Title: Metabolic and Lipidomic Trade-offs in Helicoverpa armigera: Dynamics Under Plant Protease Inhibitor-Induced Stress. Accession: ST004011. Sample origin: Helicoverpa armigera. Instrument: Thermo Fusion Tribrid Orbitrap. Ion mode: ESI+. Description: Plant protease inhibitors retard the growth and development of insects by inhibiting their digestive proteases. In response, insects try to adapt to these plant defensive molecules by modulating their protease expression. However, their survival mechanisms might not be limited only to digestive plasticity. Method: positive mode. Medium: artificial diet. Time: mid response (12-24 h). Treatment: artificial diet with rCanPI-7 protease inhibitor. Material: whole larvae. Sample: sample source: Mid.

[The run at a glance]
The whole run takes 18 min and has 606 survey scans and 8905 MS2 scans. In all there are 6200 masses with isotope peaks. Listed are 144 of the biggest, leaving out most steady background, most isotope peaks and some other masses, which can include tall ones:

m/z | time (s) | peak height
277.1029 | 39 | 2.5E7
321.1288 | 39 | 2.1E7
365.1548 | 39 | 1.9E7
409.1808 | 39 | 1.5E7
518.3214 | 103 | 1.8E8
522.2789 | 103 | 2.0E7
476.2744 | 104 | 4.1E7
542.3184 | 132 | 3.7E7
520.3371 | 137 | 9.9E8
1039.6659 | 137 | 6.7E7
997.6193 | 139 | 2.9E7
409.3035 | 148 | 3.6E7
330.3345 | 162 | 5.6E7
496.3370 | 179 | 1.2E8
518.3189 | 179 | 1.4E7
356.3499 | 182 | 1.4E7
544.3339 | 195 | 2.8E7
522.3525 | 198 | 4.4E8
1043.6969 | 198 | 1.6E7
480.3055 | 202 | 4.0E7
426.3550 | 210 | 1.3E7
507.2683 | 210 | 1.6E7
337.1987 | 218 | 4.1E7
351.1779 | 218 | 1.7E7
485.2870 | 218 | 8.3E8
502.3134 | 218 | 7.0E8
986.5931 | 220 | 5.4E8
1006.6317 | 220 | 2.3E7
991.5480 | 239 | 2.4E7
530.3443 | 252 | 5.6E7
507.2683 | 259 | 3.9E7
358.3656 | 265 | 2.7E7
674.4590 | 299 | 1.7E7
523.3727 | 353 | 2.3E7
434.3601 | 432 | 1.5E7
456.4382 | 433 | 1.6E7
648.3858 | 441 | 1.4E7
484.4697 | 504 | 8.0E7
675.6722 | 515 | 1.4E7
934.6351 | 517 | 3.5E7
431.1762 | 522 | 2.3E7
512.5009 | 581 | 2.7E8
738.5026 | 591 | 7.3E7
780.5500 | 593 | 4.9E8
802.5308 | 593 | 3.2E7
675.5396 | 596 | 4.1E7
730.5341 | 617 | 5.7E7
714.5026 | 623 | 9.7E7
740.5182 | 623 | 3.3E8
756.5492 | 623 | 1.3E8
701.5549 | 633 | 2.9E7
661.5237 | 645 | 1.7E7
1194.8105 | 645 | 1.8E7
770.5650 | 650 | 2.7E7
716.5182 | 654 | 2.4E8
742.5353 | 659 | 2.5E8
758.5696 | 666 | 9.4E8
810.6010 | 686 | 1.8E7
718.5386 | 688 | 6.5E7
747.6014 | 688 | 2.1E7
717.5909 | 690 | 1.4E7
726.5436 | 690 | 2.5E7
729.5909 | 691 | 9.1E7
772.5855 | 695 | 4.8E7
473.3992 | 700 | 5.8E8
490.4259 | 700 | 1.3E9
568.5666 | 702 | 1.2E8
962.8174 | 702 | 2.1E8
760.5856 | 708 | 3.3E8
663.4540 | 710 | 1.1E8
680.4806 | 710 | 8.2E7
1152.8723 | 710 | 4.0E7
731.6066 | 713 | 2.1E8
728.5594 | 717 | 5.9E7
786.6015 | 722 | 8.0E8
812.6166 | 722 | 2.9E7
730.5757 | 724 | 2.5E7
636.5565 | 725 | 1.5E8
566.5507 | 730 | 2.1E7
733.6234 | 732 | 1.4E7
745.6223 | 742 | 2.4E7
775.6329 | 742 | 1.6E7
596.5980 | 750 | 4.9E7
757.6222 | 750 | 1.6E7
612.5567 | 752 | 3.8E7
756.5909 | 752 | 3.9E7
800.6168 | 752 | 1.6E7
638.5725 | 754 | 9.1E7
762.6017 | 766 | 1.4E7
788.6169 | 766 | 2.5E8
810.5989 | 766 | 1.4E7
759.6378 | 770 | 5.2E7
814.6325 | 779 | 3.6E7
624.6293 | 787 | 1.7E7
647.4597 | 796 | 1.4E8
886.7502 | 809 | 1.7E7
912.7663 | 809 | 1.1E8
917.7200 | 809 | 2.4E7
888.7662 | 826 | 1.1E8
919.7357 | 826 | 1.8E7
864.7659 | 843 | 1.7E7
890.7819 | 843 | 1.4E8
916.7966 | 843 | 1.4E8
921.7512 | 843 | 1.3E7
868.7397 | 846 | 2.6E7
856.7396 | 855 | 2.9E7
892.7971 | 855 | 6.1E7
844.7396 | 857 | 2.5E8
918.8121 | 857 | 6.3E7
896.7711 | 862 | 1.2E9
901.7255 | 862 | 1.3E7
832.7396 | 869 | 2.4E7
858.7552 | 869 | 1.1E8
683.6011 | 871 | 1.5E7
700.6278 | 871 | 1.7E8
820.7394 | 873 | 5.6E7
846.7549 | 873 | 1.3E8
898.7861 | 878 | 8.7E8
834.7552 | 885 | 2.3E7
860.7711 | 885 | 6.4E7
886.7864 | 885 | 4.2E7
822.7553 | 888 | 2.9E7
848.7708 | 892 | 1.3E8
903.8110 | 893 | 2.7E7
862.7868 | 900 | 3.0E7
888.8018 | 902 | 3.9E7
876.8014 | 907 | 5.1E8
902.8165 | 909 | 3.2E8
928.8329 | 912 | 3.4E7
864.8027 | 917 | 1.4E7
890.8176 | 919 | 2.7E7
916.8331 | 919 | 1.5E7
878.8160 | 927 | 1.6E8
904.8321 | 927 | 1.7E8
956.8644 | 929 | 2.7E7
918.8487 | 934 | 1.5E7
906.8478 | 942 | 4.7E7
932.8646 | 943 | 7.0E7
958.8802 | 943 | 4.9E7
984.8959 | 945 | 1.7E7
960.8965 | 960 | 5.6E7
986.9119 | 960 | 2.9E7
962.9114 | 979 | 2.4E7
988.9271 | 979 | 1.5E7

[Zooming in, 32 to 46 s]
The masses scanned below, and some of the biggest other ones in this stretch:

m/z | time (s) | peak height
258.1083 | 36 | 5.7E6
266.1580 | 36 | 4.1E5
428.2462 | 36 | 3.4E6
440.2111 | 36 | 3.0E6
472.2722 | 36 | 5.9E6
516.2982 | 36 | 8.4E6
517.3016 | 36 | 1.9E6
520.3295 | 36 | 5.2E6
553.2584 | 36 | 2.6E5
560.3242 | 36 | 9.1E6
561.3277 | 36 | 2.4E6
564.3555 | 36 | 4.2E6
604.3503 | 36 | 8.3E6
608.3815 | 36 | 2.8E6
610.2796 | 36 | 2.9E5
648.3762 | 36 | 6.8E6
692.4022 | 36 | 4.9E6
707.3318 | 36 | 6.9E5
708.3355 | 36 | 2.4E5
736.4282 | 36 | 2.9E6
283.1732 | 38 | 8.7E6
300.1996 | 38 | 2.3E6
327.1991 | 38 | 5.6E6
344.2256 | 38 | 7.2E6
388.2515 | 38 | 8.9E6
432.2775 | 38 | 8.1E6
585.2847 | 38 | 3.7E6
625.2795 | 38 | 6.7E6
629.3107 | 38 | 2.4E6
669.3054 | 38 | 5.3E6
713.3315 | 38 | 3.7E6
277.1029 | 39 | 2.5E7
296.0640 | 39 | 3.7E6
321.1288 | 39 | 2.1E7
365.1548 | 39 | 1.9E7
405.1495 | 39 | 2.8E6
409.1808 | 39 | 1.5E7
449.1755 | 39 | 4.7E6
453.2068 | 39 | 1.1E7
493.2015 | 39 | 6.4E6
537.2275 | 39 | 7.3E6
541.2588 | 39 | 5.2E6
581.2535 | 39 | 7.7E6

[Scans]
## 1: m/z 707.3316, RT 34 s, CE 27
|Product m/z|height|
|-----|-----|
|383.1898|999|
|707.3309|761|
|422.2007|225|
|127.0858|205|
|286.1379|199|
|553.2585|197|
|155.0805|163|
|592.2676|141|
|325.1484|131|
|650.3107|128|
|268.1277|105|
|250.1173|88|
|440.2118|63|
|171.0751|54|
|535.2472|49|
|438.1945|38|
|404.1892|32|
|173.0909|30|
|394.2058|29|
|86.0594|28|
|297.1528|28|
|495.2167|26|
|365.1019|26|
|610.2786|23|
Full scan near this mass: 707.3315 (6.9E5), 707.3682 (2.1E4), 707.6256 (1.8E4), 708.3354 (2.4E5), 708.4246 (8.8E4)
Ranked ion formulas (unconfirmed): C42H47N2O8+, score 0.17.

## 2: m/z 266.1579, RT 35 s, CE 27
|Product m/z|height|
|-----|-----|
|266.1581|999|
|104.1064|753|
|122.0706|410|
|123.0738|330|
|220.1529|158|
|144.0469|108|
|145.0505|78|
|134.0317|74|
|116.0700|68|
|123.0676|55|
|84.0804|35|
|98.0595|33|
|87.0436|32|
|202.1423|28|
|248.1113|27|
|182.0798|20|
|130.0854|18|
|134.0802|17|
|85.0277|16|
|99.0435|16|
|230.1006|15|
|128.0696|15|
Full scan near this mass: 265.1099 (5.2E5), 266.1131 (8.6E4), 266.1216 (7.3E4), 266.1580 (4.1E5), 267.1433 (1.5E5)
C11H24NO6+; most likely C11H24NO6 as [M]+. No structure assigned. This scan alone may not settle the call.
Peaks: 84.0804 = C5H10N+; 87.0436 = C4H7O2+; 98.0595 = C5H8NO+; 104.1064 = C5H14NO+; 116.0700 = C5H10NO2+; 220.1529 = C10H22NO4+; 266.1581 = C11H24NO6+ (precursor)
Structure candidates for C11H24NO6 [M]+, most likely first: C[N+](C)(C)CCOC1OC(CO)C(O)C(O)C1O (0.42); C[N+](C)(C)CCOCC1OC(O)C(O)C(O)C1O (0.06); C[N+](C)(C)CCOC1(CO)OC(CO)C(O)C1O (in silico) (0.03); something else (0.49)

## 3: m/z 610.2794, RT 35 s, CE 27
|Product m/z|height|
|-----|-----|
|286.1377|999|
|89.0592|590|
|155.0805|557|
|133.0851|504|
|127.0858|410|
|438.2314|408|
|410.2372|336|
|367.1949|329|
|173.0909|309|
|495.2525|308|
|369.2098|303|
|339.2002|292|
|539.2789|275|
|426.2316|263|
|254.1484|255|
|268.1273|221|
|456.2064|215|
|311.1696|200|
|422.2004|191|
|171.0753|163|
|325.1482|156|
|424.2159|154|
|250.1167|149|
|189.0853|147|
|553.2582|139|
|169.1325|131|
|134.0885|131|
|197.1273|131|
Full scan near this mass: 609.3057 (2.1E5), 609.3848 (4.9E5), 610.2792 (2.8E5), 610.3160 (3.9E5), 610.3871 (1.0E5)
By mass alone: 89.0592 C4H9O2+. The spectrum may be mixed.

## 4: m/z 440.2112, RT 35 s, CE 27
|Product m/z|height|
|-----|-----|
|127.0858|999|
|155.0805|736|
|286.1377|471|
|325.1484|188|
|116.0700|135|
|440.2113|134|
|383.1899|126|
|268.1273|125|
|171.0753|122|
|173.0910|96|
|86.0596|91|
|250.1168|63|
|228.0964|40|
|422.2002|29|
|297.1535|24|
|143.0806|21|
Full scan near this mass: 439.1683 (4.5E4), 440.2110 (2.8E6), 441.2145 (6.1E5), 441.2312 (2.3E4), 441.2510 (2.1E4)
Likely NCC(=O)N1CCCC1C(=O)N1CC(O)CC1C(=O)NCC(=O)N1CCCC1C(=O)O or a close isomer (C19H29N5O7, [M+H]+).
Peaks: 86.0596 = C4H8NO+; 116.0700 = C5H10NO2+; 127.0858 = C6H11N2O+; 155.0805 = C7H11N2O2+; 171.0753 = C7H11N2O3+; 173.0910 = C7H13N2O3+; 250.1168 = C12H16N3O3+; 268.1273 = C12H18N3O4+; 286.1377 = C12H20N3O5+; 325.1484 = C14H21N4O5+; 383.1899 = C17H27N4O6+; 440.2113 = C19H30N5O7+ (precursor)

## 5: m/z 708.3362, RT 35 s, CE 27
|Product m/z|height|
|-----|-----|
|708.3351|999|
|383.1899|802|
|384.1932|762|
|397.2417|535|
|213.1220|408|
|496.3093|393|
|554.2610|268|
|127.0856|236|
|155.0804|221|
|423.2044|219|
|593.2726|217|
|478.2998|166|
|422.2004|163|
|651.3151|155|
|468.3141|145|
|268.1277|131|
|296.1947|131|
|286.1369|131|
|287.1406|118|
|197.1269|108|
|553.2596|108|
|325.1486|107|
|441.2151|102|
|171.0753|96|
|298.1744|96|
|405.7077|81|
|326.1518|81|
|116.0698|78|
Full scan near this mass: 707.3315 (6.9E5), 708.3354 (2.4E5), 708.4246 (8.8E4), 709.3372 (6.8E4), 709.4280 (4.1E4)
By mass alone: 116.0698 C5H10NO2+.

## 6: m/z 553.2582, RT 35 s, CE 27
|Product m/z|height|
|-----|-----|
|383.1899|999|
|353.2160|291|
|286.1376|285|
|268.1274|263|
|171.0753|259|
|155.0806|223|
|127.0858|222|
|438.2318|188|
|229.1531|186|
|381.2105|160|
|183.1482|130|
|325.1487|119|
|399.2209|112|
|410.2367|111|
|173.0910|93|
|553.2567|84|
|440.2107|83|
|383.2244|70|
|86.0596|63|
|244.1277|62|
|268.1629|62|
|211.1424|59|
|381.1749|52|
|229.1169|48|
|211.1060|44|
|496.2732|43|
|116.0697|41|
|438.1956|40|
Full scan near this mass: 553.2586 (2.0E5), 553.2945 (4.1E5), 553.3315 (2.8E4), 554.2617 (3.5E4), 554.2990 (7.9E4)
By mass alone: 86.0596 C4H8NO+. The spectrum may be mixed.

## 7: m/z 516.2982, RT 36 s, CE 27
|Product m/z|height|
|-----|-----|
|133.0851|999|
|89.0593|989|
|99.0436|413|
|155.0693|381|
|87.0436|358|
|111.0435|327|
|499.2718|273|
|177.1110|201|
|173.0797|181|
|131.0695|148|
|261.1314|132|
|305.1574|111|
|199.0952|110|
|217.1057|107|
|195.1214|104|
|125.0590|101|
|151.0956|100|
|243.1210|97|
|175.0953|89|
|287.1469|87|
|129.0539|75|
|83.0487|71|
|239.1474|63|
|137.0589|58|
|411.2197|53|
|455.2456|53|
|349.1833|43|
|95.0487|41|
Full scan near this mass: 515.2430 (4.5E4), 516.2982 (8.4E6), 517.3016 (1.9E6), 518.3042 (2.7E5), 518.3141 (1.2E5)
C22H46NO12+; most likely C22H42O12 as [M+NH4]+. No structure assigned. This scan alone may not settle the call.
Peaks: 83.0487 = C5H7O+; 87.0436 = C4H7O2+; 89.0593 = C4H9O2+; 95.0487 = C6H7O+; 99.0436 = C5H7O2+; 111.0435 = C6H7O2+; 125.0590 = C7H9O2+; 129.0539 = C6H9O3+; 131.0695 = C6H11O3+; 133.0851 = C6H13O3+; 137.0589 = C8H9O2+; 151.0956 = C6H15O4+; 155.0693 = C8H11O3+; 173.0797 = C8H13O4+; 175.0953 = C8H15O4+; 177.1110 = C8H17O4+; 195.1214 = C8H19O5+; 199.0952 = C10H15O4+; 217.1057 = C10H17O5+; 239.1474 = C10H23O6+; 243.1210 = C12H19O5+; 261.1314 = C12H21O6+; 411.2197 = C18H35O10+; 455.2456 = C20H39O11+; 499.2718 = C22H43O12+
Structure candidates for C22H42O12 [M+NH4]+, most likely first: OCCOCCOCCOCCOC1COC2C(OCCOCCOCCOCCO)COC12 (0.08); O=C(CCCCC(=O)OCCOCCOCCOCCO)OCCOCCOCCOCCO (0.03); something else (0.89)

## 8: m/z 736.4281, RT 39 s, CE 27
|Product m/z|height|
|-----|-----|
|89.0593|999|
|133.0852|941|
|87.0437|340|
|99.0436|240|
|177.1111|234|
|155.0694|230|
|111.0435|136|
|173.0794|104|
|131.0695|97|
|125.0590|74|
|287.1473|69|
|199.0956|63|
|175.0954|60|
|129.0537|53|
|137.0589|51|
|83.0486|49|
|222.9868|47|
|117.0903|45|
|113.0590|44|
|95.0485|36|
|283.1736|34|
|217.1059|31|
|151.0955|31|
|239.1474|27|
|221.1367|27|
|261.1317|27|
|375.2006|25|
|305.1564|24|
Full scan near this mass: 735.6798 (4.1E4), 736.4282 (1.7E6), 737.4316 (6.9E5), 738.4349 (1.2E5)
C32H66NO17+; most likely C32H62O17 as [M+NH4]+. No structure assigned.
Peaks: 83.0486 = C5H7O+; 87.0437 = C4H7O2+; 89.0593 = C4H9O2+; 99.0436 = C5H7O2+; 111.0435 = C6H7O2+; 113.0590 = C6H9O2+; 117.0903 = C6H13O2+; 125.0590 = C7H9O2+; 129.0537 = C6H9O3+; 131.0695 = C6H11O3+; 133.0852 = C6H13O3+; 137.0589 = C8H9O2+; 155.0694 = C8H11O3+; 173.0794 = C8H13O4+; 175.0954 = C8H15O4+; 177.1111 = C8H17O4+; 199.0956 = C10H15O4+; 287.1473 = C14H23O6+
Structure candidates for C32H62O17 [M+NH4]+, most likely first: OCCOCCOCCOCCOCCOCCOCCOC1COC2C(OCCOCCOCCOCCOCCOCCO)COC12 (in silico) (0.12); something else (0.88)

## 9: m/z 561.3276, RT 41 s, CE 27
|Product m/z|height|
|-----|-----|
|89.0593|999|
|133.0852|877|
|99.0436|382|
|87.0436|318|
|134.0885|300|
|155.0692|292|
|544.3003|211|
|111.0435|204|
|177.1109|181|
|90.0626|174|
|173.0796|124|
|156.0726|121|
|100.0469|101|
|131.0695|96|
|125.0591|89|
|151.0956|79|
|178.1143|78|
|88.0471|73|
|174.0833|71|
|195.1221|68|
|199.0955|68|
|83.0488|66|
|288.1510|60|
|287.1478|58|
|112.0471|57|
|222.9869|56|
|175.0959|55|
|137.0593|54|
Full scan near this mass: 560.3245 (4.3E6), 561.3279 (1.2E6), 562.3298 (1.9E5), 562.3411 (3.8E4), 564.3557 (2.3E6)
Ion formula probably C24H50NO13+. What was isolated is the M+1 isotope of that ion.

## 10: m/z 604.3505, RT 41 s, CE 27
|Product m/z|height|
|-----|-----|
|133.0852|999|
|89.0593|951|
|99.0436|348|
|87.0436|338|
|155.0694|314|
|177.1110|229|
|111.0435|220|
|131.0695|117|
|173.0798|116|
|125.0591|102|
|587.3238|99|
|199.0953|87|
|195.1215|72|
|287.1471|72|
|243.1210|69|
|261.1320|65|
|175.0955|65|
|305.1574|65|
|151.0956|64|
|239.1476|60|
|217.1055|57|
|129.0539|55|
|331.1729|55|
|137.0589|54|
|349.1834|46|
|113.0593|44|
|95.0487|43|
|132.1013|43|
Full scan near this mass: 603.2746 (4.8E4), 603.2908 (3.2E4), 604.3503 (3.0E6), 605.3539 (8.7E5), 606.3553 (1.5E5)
C26H54NO14+; most likely C26H50O14 as [M+NH4]+. No structure assigned.
Peaks: 87.0436 = C4H7O2+; 89.0593 = C4H9O2+; 95.0487 = C6H7O+; 99.0436 = C5H7O2+; 111.0435 = C6H7O2+; 113.0593 = C6H9O2+; 125.0591 = C7H9O2+; 129.0539 = C6H9O3+; 131.0695 = C6H11O3+; 133.0852 = C6H13O3+; 137.0589 = C8H9O2+; 151.0956 = C6H15O4+; 155.0694 = C8H11O3+; 173.0798 = C8H13O4+; 175.0955 = C8H15O4+; 177.1110 = C8H17O4+; 195.1215 = C8H19O5+; 199.0953 = C10H15O4+; 217.1055 = C10H17O5+; 239.1476 = C10H23O6+; 243.1210 = C12H19O5+; 261.1320 = C12H21O6+; 287.1471 = C14H23O6+; 305.1574 = C14H25O7+; 331.1729 = C16H27O7+; 587.3238 = C26H51O14+

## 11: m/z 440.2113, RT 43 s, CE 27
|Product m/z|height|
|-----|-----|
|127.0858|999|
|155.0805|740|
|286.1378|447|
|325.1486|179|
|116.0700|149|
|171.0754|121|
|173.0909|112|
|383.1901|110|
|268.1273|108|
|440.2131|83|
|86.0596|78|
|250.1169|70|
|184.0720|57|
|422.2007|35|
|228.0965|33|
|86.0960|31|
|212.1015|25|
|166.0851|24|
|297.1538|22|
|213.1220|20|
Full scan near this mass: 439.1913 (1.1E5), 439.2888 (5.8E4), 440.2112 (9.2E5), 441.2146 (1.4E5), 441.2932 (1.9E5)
Likely NCC(=O)N1CCCC1C(=O)N1CC(O)CC1C(=O)NCC(=O)N1CCCC1C(=O)O or a close isomer (C19H29N5O7, [M+H]+).
Peaks: 86.0596 = C4H8NO+; 116.0700 = C5H10NO2+; 127.0858 = C6H11N2O+; 155.0805 = C7H11N2O2+; 171.0754 = C7H11N2O3+; 173.0909 = C7H13N2O3+; 250.1169 = C12H16N3O3+; 268.1273 = C12H18N3O4+; 286.1378 = C12H20N3O5+; 325.1486 = C14H21N4O5+; 383.1901 = C17H27N4O6+; 440.2131 = C19H30N5O7+ (precursor)

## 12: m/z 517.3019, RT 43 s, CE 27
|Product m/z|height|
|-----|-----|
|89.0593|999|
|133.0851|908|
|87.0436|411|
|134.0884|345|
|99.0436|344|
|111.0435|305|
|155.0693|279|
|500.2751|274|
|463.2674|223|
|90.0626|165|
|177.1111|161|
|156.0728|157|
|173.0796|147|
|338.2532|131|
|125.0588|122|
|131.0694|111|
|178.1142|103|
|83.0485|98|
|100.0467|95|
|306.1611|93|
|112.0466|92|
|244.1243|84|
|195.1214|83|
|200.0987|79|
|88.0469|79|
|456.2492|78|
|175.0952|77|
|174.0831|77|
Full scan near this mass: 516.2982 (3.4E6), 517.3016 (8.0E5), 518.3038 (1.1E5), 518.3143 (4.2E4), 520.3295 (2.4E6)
Ion formula probably C22H46NO12+. What was isolated is the M+1 isotope of that ion.

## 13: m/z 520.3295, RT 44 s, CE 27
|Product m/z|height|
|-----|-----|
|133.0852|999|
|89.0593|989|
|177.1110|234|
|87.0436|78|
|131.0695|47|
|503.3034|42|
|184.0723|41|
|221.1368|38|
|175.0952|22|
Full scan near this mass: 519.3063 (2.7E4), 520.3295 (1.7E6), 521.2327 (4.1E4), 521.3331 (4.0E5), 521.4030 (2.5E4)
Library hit: undecaethylene glycol; C22H46O12; [M+NH4]+; OCCOCCOCCOCCOCCOCCOCCOCCOCCOCCOCCO. Isomers are not excluded.
Peaks: 87.0436 = C4H7O2+; 89.0593 = C4H9O2+ from *CCOCCO; 131.0695 = C6H11O3+; 133.0852 = C6H13O3+ from *CCOCCOCCO; 175.0952 = C8H15O4+; 177.1110 = C8H17O4+ from *CCOCCOCCOCCO; 221.1368 = C10H21O5+ from *CCOCCOCCOCCOCCO; 503.3034 = C22H47O12+

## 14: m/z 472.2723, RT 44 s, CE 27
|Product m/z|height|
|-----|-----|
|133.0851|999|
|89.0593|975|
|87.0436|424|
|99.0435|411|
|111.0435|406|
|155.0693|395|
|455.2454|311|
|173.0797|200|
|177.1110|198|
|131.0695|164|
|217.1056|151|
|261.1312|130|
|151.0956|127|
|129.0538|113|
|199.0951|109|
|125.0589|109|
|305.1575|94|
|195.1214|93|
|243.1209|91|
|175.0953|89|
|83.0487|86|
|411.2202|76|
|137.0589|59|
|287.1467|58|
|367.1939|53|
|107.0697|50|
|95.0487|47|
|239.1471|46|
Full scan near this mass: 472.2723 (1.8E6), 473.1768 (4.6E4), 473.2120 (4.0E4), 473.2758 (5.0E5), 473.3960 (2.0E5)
C20H42NO11+; most likely C20H38O11 as [M+NH4]+. No structure assigned.
Peaks: 83.0487 = C5H7O+; 87.0436 = C4H7O2+; 89.0593 = C4H9O2+; 95.0487 = C6H7O+; 99.0435 = C5H7O2+; 107.0697 = C4H11O3+; 111.0435 = C6H7O2+; 125.0589 = C7H9O2+; 129.0538 = C6H9O3+; 131.0695 = C6H11O3+; 133.0851 = C6H13O3+; 137.0589 = C8H9O2+; 151.0956 = C6H15O4+; 155.0693 = C8H11O3+; 173.0797 = C8H13O4+; 175.0953 = C8H15O4+; 177.1110 = C8H17O4+; 195.1214 = C8H19O5+; 199.0951 = C10H15O4+; 217.1056 = C10H17O5+; 239.1471 = C10H23O6+; 243.1209 = C12H19O5+; 367.1939 = C16H31O9+; 411.2202 = C18H35O10+; 455.2454 = C20H39O11+

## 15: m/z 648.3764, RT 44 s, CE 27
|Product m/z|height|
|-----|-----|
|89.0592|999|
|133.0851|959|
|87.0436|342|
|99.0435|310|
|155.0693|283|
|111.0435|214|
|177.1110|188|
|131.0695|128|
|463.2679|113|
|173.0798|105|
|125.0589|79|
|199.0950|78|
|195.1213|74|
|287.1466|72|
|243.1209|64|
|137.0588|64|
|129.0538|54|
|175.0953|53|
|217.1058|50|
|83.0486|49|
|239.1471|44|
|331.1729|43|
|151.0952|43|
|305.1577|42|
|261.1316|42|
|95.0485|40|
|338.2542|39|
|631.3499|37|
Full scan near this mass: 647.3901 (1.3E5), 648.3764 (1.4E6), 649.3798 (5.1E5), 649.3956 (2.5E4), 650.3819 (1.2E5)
C28H58NO15+; most likely C28H54O15 as [M+NH4]+. No structure assigned.
Peaks: 83.0486 = C5H7O+; 87.0436 = C4H7O2+; 89.0592 = C4H9O2+; 99.0435 = C5H7O2+; 111.0435 = C6H7O2+; 125.0589 = C7H9O2+; 129.0538 = C6H9O3+; 131.0695 = C6H11O3+; 133.0851 = C6H13O3+; 137.0588 = C8H9O2+; 151.0952 = C6H15O4+; 155.0693 = C8H11O3+; 173.0798 = C8H13O4+; 175.0953 = C8H15O4+; 177.1110 = C8H17O4+; 195.1213 = C8H19O5+; 199.0950 = C10H15O4+; 217.1058 = C10H17O5+; 239.1471 = C10H23O6+; 243.1209 = C12H19O5+; 261.1316 = C12H21O6+; 287.1466 = C14H23O6+; 305.1577 = C14H25O7+; 331.1729 = C16H27O7+
Structure candidates for C28H54O15 [M+NH4]+, most likely first: OCCOCCOCCOCCOCCOCCOC1COC2C(OCCOCCOCCOCCOCCO)COC12 (in silico) (0.14); something else (0.86)

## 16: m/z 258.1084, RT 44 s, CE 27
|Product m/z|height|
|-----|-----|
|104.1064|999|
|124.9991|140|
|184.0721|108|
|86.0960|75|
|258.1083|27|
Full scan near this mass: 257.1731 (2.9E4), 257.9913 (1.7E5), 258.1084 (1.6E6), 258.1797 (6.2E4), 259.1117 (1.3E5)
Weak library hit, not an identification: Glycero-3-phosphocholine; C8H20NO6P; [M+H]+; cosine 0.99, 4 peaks. Ranked ion formulas (unconfirmed): C8H21NO6P+, score 0.31. By mass alone: 104.1064 C5H14NO+, 86.0960 C5H12N+.

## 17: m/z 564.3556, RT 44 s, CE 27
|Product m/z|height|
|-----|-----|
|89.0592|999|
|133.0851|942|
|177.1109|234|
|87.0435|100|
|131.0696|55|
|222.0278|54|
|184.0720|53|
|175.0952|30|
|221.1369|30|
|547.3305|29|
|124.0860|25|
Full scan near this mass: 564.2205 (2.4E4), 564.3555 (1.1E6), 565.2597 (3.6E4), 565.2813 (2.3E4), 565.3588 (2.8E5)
Tentative: dodecaethylene glycol (C24H50O13, [M+NH4]+), OCCOCCOCCOCCOCCOCCOCCOCCOCCOCCOCCOCCO, or a close isomer.
Peaks: 87.0435 = C4H7O2+; 89.0592 = C4H9O2+; 131.0696 = C6H11O3+; 133.0851 = C6H13O3+; 175.0952 = C8H15O4+; 177.1109 = C8H17O4+; 221.1369 = C10H21O5+; 547.3305 = C24H51O13+

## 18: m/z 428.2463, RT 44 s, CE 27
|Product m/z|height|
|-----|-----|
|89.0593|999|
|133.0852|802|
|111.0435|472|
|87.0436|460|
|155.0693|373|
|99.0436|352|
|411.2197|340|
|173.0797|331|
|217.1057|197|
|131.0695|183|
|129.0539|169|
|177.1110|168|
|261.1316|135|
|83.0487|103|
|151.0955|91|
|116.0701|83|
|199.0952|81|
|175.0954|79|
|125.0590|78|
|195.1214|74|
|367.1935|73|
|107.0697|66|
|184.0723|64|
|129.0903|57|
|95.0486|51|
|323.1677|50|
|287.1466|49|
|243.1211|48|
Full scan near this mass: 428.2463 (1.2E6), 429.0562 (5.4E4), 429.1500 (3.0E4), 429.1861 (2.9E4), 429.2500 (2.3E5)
C18H38NO10+; most likely C18H34O10 as [M+NH4]+. No structure assigned.
Peaks: 83.0487 = C5H7O+; 87.0436 = C4H7O2+; 89.0593 = C4H9O2+; 95.0486 = C6H7O+; 99.0436 = C5H7O2+; 107.0697 = C4H11O3+; 111.0435 = C6H7O2+; 125.0590 = C7H9O2+; 129.0539 = C6H9O3+; 129.0903 = C7H13O2+; 131.0695 = C6H11O3+; 133.0852 = C6H13O3+; 151.0955 = C6H15O4+; 155.0693 = C8H11O3+; 173.0797 = C8H13O4+; 175.0954 = C8H15O4+; 177.1110 = C8H17O4+; 195.1214 = C8H19O5+; 199.0952 = C10H15O4+; 217.1057 = C10H17O5+; 323.1677 = C14H27O8+; 367.1935 = C16H31O9+; 411.2197 = C18H35O10+

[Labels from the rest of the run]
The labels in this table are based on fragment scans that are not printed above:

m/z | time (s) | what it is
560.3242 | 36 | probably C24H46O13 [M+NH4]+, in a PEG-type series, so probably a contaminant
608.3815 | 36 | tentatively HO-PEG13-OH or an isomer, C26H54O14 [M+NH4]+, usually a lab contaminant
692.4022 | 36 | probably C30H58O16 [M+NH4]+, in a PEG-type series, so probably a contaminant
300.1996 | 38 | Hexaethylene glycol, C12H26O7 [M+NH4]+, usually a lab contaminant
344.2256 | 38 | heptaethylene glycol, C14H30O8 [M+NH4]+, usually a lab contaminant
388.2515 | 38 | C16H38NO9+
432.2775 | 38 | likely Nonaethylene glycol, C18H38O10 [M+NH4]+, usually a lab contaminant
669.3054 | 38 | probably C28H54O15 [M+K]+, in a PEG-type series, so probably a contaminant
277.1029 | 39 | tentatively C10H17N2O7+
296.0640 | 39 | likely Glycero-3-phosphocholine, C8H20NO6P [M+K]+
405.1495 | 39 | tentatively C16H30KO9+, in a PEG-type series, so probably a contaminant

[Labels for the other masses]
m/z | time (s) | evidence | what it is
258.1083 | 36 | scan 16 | unknown
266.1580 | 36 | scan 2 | probably C11H24NO6 [M]+
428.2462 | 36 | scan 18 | probably C18H34O10 [M+NH4]+, in a PEG-type series, so probably a contaminant
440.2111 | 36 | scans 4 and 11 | likely NCC(=O)N1CCCC1C(=O)N1CC(O)CC1C(=O)NCC(=O)N1CCCC1C(=O)O or an isomer, C19H29N5O7 [M+H]+
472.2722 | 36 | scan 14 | probably C20H38O11 [M+NH4]+, in a PEG-type series, so probably a contaminant
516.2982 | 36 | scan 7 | probably C22H42O12 [M+NH4]+, in a PEG-type series, so probably a contaminant
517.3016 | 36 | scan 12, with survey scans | probably an isotope peak of 516.2982
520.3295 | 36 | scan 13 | putatively undecaethylene glycol, C22H46O12 [M+NH4]+, usually a lab contaminant
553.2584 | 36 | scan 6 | unknown
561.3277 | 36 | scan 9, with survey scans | probably an isotope peak of 560.3242
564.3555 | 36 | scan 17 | tentatively dodecaethylene glycol or an isomer, C24H50O13 [M+NH4]+, usually a lab contaminant
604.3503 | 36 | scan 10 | probably C26H50O14 [M+NH4]+, in a PEG-type series, so probably a contaminant
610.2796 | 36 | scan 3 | unknown
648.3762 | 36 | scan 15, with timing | probably [M+NH4]+ of the molecule that gives 669.3054 (C28H54O15), in a PEG-type series, so probably a contaminant
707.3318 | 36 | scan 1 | unknown
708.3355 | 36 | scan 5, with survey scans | probably an isotope peak of 707.3318
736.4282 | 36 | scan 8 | probably C32H62O17 [M+NH4]+, in a PEG-type series, so probably a contaminant
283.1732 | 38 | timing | probably [M+H]+ of the molecule that gives 300.1996 (Hexaethylene glycol), usually a lab contaminant
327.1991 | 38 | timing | probably [M+H]+ of the molecule that gives 344.2256 (heptaethylene glycol), usually a lab contaminant
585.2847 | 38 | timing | probably [M+K]+ of the molecule that gives 564.3555 (tentatively dodecaethylene glycol or an isomer), usually a lab contaminant
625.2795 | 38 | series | probably a PEG-type polymer or detergent, one of a series with steps of C2H4O
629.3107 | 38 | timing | probably [M+K]+ of the molecule that gives 608.3815 (tentatively HO-PEG13-OH or an isomer), usually a lab contaminant
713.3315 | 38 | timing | probably [M+K]+ of the molecule that gives 692.4022 (C30H58O16), in a PEG-type series, so probably a contaminant
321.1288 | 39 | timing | probably [M+K]+ of the molecule that gives 300.1996 (Hexaethylene glycol), usually a lab contaminant
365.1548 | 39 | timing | probably [M+K]+ of the molecule that gives 344.2256 (heptaethylene glycol), usually a lab contaminant
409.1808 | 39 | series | probably a PEG-type polymer or detergent, one of a series with steps of C2H4O
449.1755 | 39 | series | probably a PEG-type polymer or detergent, one of a series with steps of C2H4O
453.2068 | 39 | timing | probably [M+K]+ of the molecule that gives 432.2775 (likely Nonaethylene glycol), usually a lab contaminant
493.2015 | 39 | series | probably a PEG-type polymer or detergent, one of a series with steps of C2H4O
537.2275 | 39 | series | probably a PEG-type polymer or detergent, one of a series with steps of C2H4O
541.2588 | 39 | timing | probably [M+K]+ of the molecule that gives 520.3295 (putatively undecaethylene glycol), usually a lab contaminant
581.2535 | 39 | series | probably a PEG-type polymer or detergent, one of a series with steps of C2H4O

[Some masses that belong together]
- At 36 s, 2 masses probably come from one molecule, putatively undecaethylene glycol (C22H46O12), usually a lab contaminant: 520.3295 [M+NH4]+ and 541.2588 [M+K]+.
- At 36 s, 2 masses probably come from one molecule, tentatively dodecaethylene glycol or an isomer (C24H50O13), usually a lab contaminant: 564.3555 [M+NH4]+ and 585.2847 [M+K]+.
- At 36 s, 2 masses probably come from one molecule, tentatively HO-PEG13-OH or an isomer (C26H54O14), usually a lab contaminant: 608.3815 [M+NH4]+ and 629.3107 [M+K]+.
- At 36 s, 2 masses probably come from one molecule, C30H58O16, in a PEG-type series, so probably a contaminant: 692.4022 [M+NH4]+ and 713.3315 [M+K]+.
- At 38 s, 2 masses probably come from one molecule, likely Nonaethylene glycol (C18H38O10), usually a lab contaminant: 432.2775 [M+NH4]+ and 453.2068 [M+K]+.
- At 38 s, 3 masses probably come from one molecule, heptaethylene glycol (C14H30O8), usually a lab contaminant: 344.2256 [M+NH4]+, 327.1991 [M+H]+ and 365.1548 [M+K]+.
- At 38 s, 3 masses probably come from one molecule, Hexaethylene glycol (C12H26O7), usually a lab contaminant: 300.1996 [M+NH4]+, 283.1732 [M+H]+ and 321.1288 [M+K]+.
- At 38 s, 2 masses probably come from one molecule, C28H54O15, in a PEG-type series, so probably a contaminant: 669.3054 [M+K]+ and 648.3762 [M+NH4]+.